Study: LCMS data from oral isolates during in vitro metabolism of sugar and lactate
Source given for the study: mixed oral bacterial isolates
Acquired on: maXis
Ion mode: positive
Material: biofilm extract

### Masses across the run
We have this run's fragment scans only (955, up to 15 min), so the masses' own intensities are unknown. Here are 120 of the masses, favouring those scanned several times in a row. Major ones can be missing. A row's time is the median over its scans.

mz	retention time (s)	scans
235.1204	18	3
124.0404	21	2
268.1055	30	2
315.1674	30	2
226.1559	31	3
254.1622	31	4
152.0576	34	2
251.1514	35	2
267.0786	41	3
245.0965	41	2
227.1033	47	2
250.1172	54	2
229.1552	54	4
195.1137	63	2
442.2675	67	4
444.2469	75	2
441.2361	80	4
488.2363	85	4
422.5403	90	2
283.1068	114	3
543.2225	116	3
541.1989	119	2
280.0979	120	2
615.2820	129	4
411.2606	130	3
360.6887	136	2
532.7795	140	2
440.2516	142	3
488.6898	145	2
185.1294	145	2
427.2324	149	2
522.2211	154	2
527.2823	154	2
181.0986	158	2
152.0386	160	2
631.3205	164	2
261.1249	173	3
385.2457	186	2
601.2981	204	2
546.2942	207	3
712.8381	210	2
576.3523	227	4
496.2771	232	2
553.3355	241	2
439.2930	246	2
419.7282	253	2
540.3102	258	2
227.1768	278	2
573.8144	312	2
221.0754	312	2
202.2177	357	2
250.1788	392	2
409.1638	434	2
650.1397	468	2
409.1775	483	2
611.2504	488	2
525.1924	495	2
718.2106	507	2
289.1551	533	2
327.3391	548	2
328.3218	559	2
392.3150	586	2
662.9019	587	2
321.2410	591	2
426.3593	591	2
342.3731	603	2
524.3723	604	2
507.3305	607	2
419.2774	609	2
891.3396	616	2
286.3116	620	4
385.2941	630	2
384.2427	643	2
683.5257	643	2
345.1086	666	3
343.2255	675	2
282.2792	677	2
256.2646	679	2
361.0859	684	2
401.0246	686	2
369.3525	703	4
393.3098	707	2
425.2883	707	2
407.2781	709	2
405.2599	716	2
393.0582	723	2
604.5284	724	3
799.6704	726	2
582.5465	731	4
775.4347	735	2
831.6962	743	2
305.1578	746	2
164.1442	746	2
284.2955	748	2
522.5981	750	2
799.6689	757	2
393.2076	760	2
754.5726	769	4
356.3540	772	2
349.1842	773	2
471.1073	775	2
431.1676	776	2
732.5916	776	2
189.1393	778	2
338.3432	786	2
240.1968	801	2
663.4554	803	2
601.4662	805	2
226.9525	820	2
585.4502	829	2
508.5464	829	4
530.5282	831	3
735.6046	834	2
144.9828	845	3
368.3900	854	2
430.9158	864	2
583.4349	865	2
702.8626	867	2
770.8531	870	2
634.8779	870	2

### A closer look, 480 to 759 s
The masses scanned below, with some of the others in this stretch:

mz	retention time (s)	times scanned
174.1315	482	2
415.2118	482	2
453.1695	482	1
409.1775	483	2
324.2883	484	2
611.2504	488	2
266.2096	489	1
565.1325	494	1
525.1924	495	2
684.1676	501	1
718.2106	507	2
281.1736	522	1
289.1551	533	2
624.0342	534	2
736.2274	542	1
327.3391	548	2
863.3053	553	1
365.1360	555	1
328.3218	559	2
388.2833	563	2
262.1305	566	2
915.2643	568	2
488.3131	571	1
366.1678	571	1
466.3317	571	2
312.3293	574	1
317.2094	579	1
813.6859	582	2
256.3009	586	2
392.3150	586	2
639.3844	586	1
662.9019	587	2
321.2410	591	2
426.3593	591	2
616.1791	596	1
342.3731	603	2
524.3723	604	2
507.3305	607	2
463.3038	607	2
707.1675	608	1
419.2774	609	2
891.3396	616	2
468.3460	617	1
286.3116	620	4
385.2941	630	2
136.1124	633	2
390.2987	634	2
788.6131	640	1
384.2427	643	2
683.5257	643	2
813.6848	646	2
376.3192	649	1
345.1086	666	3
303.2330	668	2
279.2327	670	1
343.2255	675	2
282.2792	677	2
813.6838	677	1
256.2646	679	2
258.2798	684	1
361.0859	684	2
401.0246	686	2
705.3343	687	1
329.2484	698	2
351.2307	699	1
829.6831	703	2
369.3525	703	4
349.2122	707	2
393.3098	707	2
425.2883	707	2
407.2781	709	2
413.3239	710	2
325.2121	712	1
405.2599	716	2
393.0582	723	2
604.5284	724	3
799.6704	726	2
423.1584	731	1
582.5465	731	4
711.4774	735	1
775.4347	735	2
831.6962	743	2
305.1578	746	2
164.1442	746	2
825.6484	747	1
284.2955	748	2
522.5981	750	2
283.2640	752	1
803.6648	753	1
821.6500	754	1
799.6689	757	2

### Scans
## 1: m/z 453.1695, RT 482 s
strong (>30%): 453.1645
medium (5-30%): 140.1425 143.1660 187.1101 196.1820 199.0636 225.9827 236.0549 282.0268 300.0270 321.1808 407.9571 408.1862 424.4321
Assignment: Best ion formula, uncertain: C24H30KO6+. Another ion of the same compound would help confirm this.

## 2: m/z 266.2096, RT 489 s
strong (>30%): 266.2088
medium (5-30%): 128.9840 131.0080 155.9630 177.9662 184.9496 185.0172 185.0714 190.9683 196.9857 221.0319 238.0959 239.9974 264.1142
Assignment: Best ion formula, uncertain: C14H29NNaO2+. Another ion of the same compound would help confirm this.

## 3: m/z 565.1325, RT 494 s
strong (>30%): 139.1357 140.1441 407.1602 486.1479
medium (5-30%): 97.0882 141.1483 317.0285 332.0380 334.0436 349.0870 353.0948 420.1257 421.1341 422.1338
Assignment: By mass alone: 140.1441 C9H18N+. Tentative formulas, best first: C16H31N4O14P2+, score 0.09. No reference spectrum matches.

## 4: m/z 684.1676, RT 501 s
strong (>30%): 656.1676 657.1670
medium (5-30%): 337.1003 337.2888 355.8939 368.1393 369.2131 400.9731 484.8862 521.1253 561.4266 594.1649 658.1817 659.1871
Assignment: Precursor loses CO to 656.1676. No formula scored well. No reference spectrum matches.

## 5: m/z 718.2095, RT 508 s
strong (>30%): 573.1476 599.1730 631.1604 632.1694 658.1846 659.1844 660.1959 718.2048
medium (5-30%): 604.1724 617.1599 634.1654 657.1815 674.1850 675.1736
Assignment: Precursor loses C2H4O2 to 658.1846. No formula scored well. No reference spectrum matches.

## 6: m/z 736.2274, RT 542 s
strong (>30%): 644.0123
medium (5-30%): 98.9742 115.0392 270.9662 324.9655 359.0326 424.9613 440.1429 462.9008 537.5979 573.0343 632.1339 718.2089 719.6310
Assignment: Precursor loses H2O to 718.2089. No formula scored well. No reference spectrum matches.

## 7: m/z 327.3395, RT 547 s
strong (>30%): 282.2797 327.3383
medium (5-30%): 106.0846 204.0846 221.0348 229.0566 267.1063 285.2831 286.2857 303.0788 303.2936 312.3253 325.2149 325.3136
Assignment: Precursor loses C2H7N to 282.2797. By mass alone: 106.0846 C4H12NO2+. No formula scored well. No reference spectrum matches.

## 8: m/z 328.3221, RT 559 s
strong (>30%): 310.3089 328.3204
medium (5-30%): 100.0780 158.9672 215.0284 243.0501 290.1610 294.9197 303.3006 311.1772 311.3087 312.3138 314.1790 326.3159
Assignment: Composition C20H42NO2+; not identified further.
Peak formulas, by exact mass: 310.3089 C20H40NO+ (loss of H2O)

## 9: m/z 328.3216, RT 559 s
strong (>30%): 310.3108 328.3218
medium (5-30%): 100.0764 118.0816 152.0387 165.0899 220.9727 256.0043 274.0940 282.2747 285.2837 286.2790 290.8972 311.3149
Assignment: Ion C20H42NO2+, likely [M+H]+ of C20H41NO2; structure open.
Peak formulas, by exact mass: 328.3218 C20H42NO2+ (precursor); 310.3108 C20H40NO+ (loss of H2O); 100.0764 C5H10NO+

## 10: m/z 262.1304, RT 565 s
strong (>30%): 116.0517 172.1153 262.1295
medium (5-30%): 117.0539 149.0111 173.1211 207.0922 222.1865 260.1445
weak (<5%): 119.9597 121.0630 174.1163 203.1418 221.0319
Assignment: Best ion formula, uncertain: C12H24NOS2+.
Peak formulas, by exact mass: 262.1295 C12H24NOS2+ (precursor); 172.1153 C9H18NS+ (loss of C3H6OS); 121.0630 C8H9O+; 116.0517 C5H10NS+ (loss of C7H14OS)

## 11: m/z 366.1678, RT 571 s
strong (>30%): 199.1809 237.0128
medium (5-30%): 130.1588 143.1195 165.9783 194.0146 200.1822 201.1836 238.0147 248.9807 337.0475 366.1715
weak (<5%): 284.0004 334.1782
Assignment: By mass alone: 130.1588 C8H20N+. Tentative formulas, best first: C17H24N3O6+, score 0.09. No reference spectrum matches.

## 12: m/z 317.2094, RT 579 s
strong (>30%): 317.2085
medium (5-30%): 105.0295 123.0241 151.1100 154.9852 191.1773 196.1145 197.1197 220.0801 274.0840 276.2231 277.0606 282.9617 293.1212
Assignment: Best ion formula, uncertain: C18H30NaO3+. Another ion of the same compound would help confirm this.

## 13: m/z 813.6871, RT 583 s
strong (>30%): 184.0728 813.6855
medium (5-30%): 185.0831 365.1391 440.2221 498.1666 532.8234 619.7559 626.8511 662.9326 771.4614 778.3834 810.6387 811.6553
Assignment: SM 42:2;O2, C47H93N2O6P, [M+H]+; sphingomyelin by its class-specific fragments.
Peak formulas, by exact mass: 813.6855 C47H94N2O6P+ (precursor); 184.0728 C5H15NO4P+

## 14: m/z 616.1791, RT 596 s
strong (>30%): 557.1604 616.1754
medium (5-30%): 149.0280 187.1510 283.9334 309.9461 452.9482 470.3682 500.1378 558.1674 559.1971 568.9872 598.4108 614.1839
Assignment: No formula scored well. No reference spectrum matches.

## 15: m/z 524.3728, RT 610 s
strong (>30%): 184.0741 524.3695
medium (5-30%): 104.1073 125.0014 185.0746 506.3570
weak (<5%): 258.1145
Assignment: [M+H]+ of LPC 18:0, C26H54NO7P (rule-based lipid annotation).
Peak formulas, by exact mass: 524.3695 C26H55NO7P+ (precursor); 506.3570 C26H53NO6P+ (loss of H2O); 104.1073 C5H14NO+

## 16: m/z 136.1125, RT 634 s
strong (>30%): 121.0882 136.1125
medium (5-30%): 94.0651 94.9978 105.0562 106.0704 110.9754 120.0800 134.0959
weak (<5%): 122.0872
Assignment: Composition C9H14N+; not identified further.
Peak formulas, by exact mass: 136.1125 C9H14N+ (precursor); 120.0800 C8H10N+ (loss of CH4); 94.0651 C6H8N+ (loss of C3H6)

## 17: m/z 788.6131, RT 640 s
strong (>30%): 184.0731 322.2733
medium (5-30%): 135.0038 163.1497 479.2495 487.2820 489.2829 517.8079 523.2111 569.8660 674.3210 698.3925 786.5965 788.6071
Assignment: Best ion formula, uncertain: C44H87NO8P+. A better scan would help confirm this.

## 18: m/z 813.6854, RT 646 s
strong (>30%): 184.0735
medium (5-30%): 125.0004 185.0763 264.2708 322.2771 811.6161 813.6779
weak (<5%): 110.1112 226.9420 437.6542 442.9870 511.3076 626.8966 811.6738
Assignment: Level 3: SM 42:2;O2 | C47H93N2O6P | [M+H]+. Sum composition; the individual chains are not resolved.
Peak formulas, by exact mass: 264.2708 C18H34N+; 125.0004 C2H6O4P+

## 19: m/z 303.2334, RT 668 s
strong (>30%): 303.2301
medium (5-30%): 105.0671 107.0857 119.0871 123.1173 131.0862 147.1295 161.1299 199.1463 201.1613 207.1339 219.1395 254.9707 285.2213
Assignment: Composition C20H31O2+; not identified further.
Peak formulas, by exact mass: 303.2301 C20H31O2+ (precursor); 285.2213 C20H29O+ (loss of H2O); 219.1395 C14H19O2+ (loss of C6H12); 201.1613 C15H21+ (loss of C5H10O2); 199.1463 C15H19+ (loss of C5H12O2); 131.0862 C10H11+ (loss of C10H20O2); 123.1173 C9H15+ (loss of C11H16O2); 119.0871 C9H11+ (loss of C11H20O2); 107.0857 C8H11+ (loss of C12H20O2)

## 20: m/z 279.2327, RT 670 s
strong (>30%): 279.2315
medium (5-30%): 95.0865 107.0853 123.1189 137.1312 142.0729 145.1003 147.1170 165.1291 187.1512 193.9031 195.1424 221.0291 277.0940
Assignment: Composition C18H31O2+; not identified further.

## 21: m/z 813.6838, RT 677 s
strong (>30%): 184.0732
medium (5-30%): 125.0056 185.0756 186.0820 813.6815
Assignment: [M+H]+ of SM 42:2;O2, C47H93N2O6P (rule-based lipid annotation).

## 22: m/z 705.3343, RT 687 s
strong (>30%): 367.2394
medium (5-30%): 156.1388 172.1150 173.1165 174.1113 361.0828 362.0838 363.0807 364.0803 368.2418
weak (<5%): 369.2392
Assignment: No formula scored well. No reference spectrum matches.

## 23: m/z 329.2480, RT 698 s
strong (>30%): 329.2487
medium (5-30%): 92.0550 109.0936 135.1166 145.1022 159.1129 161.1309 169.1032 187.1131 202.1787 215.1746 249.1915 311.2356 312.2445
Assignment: Best ion formula, uncertain: C22H33O2+.

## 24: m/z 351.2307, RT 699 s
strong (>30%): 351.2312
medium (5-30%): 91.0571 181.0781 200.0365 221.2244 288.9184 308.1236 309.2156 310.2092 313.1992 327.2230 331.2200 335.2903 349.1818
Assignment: Composition C22H32NaO2+; not identified further. Another ion of the same compound would help confirm this.

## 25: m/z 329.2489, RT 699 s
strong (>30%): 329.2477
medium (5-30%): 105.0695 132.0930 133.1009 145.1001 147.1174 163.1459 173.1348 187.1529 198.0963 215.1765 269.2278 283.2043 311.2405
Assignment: Composition C22H33O2+; not identified further.
Peak formulas, by exact mass: 329.2477 C22H33O2+ (precursor); 283.2043 C20H27O+ (loss of C2H6O); 269.2278 C20H29+ (loss of C2H4O2); 215.1765 C16H23+ (loss of C6H10O2); 163.1459 C12H19+ (loss of C10H14O2); 147.1174 C11H15+ (loss of C11H18O2); 145.1001 C11H13+ (loss of C11H20O2); 133.1009 C10H13+ (loss of C12H20O2); 105.0695 C8H9+

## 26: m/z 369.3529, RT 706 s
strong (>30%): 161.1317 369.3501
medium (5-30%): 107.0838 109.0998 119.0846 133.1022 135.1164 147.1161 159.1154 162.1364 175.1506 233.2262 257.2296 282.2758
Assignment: Composition C27H45+; not identified further. Likely class: Steroids and steroid derivatives.
Peak formulas, by exact mass: 369.3501 C27H45+ (precursor); 233.2262 C17H29+ (loss of C10H16); 161.1317 C12H17+; 159.1154 C12H15+; 147.1161 C11H15+; 135.1164 C10H15+; 133.1022 C10H13+; 119.0846 C9H11+; 109.0998 C8H13+; 107.0838 C8H11+

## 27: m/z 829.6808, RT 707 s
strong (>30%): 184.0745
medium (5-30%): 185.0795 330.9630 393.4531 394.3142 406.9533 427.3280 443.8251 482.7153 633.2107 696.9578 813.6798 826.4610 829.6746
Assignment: A weak lead: SM 42:2;O3, C47H93N2O7P, [M+H]+.

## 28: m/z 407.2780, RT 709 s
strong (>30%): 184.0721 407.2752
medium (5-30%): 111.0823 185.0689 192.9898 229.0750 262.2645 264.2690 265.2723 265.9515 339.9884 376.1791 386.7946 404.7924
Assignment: No formula scored well. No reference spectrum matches.

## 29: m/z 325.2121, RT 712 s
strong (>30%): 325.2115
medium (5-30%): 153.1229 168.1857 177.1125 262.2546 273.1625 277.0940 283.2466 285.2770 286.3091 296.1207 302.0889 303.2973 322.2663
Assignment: Best ion formula, uncertain: C20H30NaO2+. Another ion of the same compound would help confirm this.

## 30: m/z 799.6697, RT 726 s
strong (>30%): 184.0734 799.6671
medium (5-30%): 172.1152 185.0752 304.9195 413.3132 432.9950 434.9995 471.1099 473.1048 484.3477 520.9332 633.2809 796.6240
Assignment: Ion C46H92N2O6P+, likely [M+H]+ of C46H91N2O6P; structure open. Likely class: Sphingolipids.

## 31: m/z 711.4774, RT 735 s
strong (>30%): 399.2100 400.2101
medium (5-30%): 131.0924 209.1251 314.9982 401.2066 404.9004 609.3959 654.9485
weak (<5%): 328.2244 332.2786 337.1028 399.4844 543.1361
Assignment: Tentative formulas, best first: C45H63N2O5+, score 0.12. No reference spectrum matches.

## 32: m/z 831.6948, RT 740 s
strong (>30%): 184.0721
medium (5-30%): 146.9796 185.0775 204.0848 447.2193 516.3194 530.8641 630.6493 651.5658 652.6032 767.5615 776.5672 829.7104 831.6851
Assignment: Best ion formula, uncertain: C47H96N2O7P+.
Peak formulas, by exact mass: 831.6851 C47H96N2O7P+ (precursor); 652.6032 C44H78NO2+; 630.6493 C43H84NO+; 184.0721 C5H15NO4P+

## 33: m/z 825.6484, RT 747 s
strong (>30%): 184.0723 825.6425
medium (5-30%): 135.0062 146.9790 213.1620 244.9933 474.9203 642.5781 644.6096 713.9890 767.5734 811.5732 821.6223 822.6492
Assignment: Best ion formula, uncertain: C45H91N2NaO7P+. Another ion of the same compound would help confirm this.
Peak formulas, by exact mass: 825.6425 C45H91N2NaO7P+ (precursor); 767.5734 C41H81N2NaO7P+ (loss of C4H10)

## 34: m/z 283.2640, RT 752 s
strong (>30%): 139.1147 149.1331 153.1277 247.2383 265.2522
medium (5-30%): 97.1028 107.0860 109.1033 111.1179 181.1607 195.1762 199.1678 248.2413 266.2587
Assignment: Composition C18H35O2+; not identified further. Likely class: Fatty Acyls.
Peak formulas, by exact mass: 265.2522 C18H33O+ (loss of H2O); 199.1678 C12H23O2+ (loss of C6H12); 195.1762 C13H23O+ (loss of C5H12O); 153.1277 C10H17O+ (loss of C8H18O); 149.1331 C11H17+; 111.1179 C8H15+ (loss of C10H20O2); 107.0860 C8H11+; 97.1028 C7H13+ (loss of C11H22O2)

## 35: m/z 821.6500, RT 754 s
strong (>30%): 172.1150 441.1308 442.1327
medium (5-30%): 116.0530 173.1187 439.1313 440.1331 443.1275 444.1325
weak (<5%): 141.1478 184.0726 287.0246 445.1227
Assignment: Best ion formula, uncertain: C46H91N2NaO6P+. Another ion of the same compound would help confirm this.

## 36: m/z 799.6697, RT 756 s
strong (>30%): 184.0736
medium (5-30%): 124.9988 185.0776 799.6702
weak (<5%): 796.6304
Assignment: [M+H]+ of SM 41:2;O2, C46H91N2O6P (rule-based lipid annotation). Only the total of carbons and double bonds is known.

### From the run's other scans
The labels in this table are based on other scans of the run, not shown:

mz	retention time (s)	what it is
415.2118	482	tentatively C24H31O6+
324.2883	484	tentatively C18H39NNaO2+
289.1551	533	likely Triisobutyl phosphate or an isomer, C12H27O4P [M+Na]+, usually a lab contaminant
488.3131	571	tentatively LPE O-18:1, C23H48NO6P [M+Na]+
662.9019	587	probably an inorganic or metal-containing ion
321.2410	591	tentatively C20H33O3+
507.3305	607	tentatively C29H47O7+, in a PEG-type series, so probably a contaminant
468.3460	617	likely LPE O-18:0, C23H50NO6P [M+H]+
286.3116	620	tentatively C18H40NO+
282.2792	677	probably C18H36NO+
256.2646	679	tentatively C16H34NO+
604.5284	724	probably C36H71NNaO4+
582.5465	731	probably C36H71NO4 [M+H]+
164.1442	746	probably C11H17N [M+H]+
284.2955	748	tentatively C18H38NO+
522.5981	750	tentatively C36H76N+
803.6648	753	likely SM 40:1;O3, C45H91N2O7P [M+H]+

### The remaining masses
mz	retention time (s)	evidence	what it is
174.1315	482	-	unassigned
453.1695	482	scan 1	tentatively C24H30KO6+
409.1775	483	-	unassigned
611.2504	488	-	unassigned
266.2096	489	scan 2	tentatively C14H29NNaO2+
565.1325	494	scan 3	unassigned
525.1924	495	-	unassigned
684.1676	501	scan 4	unassigned
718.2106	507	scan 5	unassigned
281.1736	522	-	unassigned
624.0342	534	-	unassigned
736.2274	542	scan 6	unassigned
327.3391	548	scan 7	unassigned
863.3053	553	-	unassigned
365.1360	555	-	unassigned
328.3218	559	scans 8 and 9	probably C20H41NO2 [M+H]+
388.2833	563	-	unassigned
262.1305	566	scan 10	tentatively C12H24NOS2+
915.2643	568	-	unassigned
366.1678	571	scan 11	unassigned
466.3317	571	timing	probably [M+H]+ of the molecule that gives 488.3131 (tentatively LPE O-18:1)
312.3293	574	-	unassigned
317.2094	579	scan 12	tentatively C18H30NaO3+
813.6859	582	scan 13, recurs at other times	SM 42:2;O2, C47H93N2O6P [M+H]+ (perhaps background, or a peak's tail)
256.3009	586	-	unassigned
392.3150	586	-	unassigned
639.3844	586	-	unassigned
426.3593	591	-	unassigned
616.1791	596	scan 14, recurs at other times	unassigned (perhaps background, or a peak's tail)
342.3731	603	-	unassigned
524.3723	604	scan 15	LPC 18:0, C26H54NO7P [M+H]+
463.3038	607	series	probably a PEG-type polymer or detergent, in a series 44.026 Da apart in neutral mass
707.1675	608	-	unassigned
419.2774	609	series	probably a PEG-type polymer or detergent, in a series 44.026 Da apart in neutral mass
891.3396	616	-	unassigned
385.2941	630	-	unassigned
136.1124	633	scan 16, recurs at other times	C9H14N+ (perhaps background, or a peak's tail)
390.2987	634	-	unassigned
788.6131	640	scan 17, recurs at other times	tentatively C44H87NO8P+ (perhaps background, or a peak's tail)
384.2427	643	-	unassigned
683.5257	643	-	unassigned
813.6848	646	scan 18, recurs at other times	SM 42:2;O2, C47H93N2O6P [M+H]+ (perhaps background, or a peak's tail)
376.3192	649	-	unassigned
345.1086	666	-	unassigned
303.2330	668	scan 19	C20H31O2+
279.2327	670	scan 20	probably C18H31O2+
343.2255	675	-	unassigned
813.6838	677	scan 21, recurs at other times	SM 42:2;O2, C47H93N2O6P [M+H]+ (perhaps background, or a peak's tail)
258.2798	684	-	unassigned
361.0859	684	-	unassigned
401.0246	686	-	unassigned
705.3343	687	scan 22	unassigned
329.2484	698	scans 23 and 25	tentatively C22H33O2+
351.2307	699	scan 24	probably C22H32NaO2+
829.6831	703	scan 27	tentatively SM 42:2;O3, C47H93N2O7P [M+H]+
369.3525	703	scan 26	C27H45+
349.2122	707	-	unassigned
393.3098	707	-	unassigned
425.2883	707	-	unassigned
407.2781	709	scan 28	unassigned
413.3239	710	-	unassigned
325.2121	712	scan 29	tentatively C20H30NaO2+
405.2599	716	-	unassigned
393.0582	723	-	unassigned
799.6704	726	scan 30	probably C46H91N2O6P [M+H]+
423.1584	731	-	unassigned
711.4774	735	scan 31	unassigned
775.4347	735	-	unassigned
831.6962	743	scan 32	tentatively C47H96N2O7P+
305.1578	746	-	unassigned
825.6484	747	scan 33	tentatively C45H91N2NaO7P+
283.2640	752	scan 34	C18H35O2+
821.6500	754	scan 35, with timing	probably [M+Na]+ of the molecule that gives 799.6689 (SM 41:2;O2)
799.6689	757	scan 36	SM 41:2;O2, C46H91N2O6P [M+H]+

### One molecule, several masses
- At 571 s, 2 masses probably come from one molecule, tentatively LPE O-18:1 (C23H48NO6P): 488.3131 [M+Na]+ and 466.3317 [M+H]+.
- At 757 s, 2 masses probably come from one molecule, SM 41:2;O2 (C46H91N2O6P): 799.6689 [M+H]+ and 821.6500 [M+Na]+.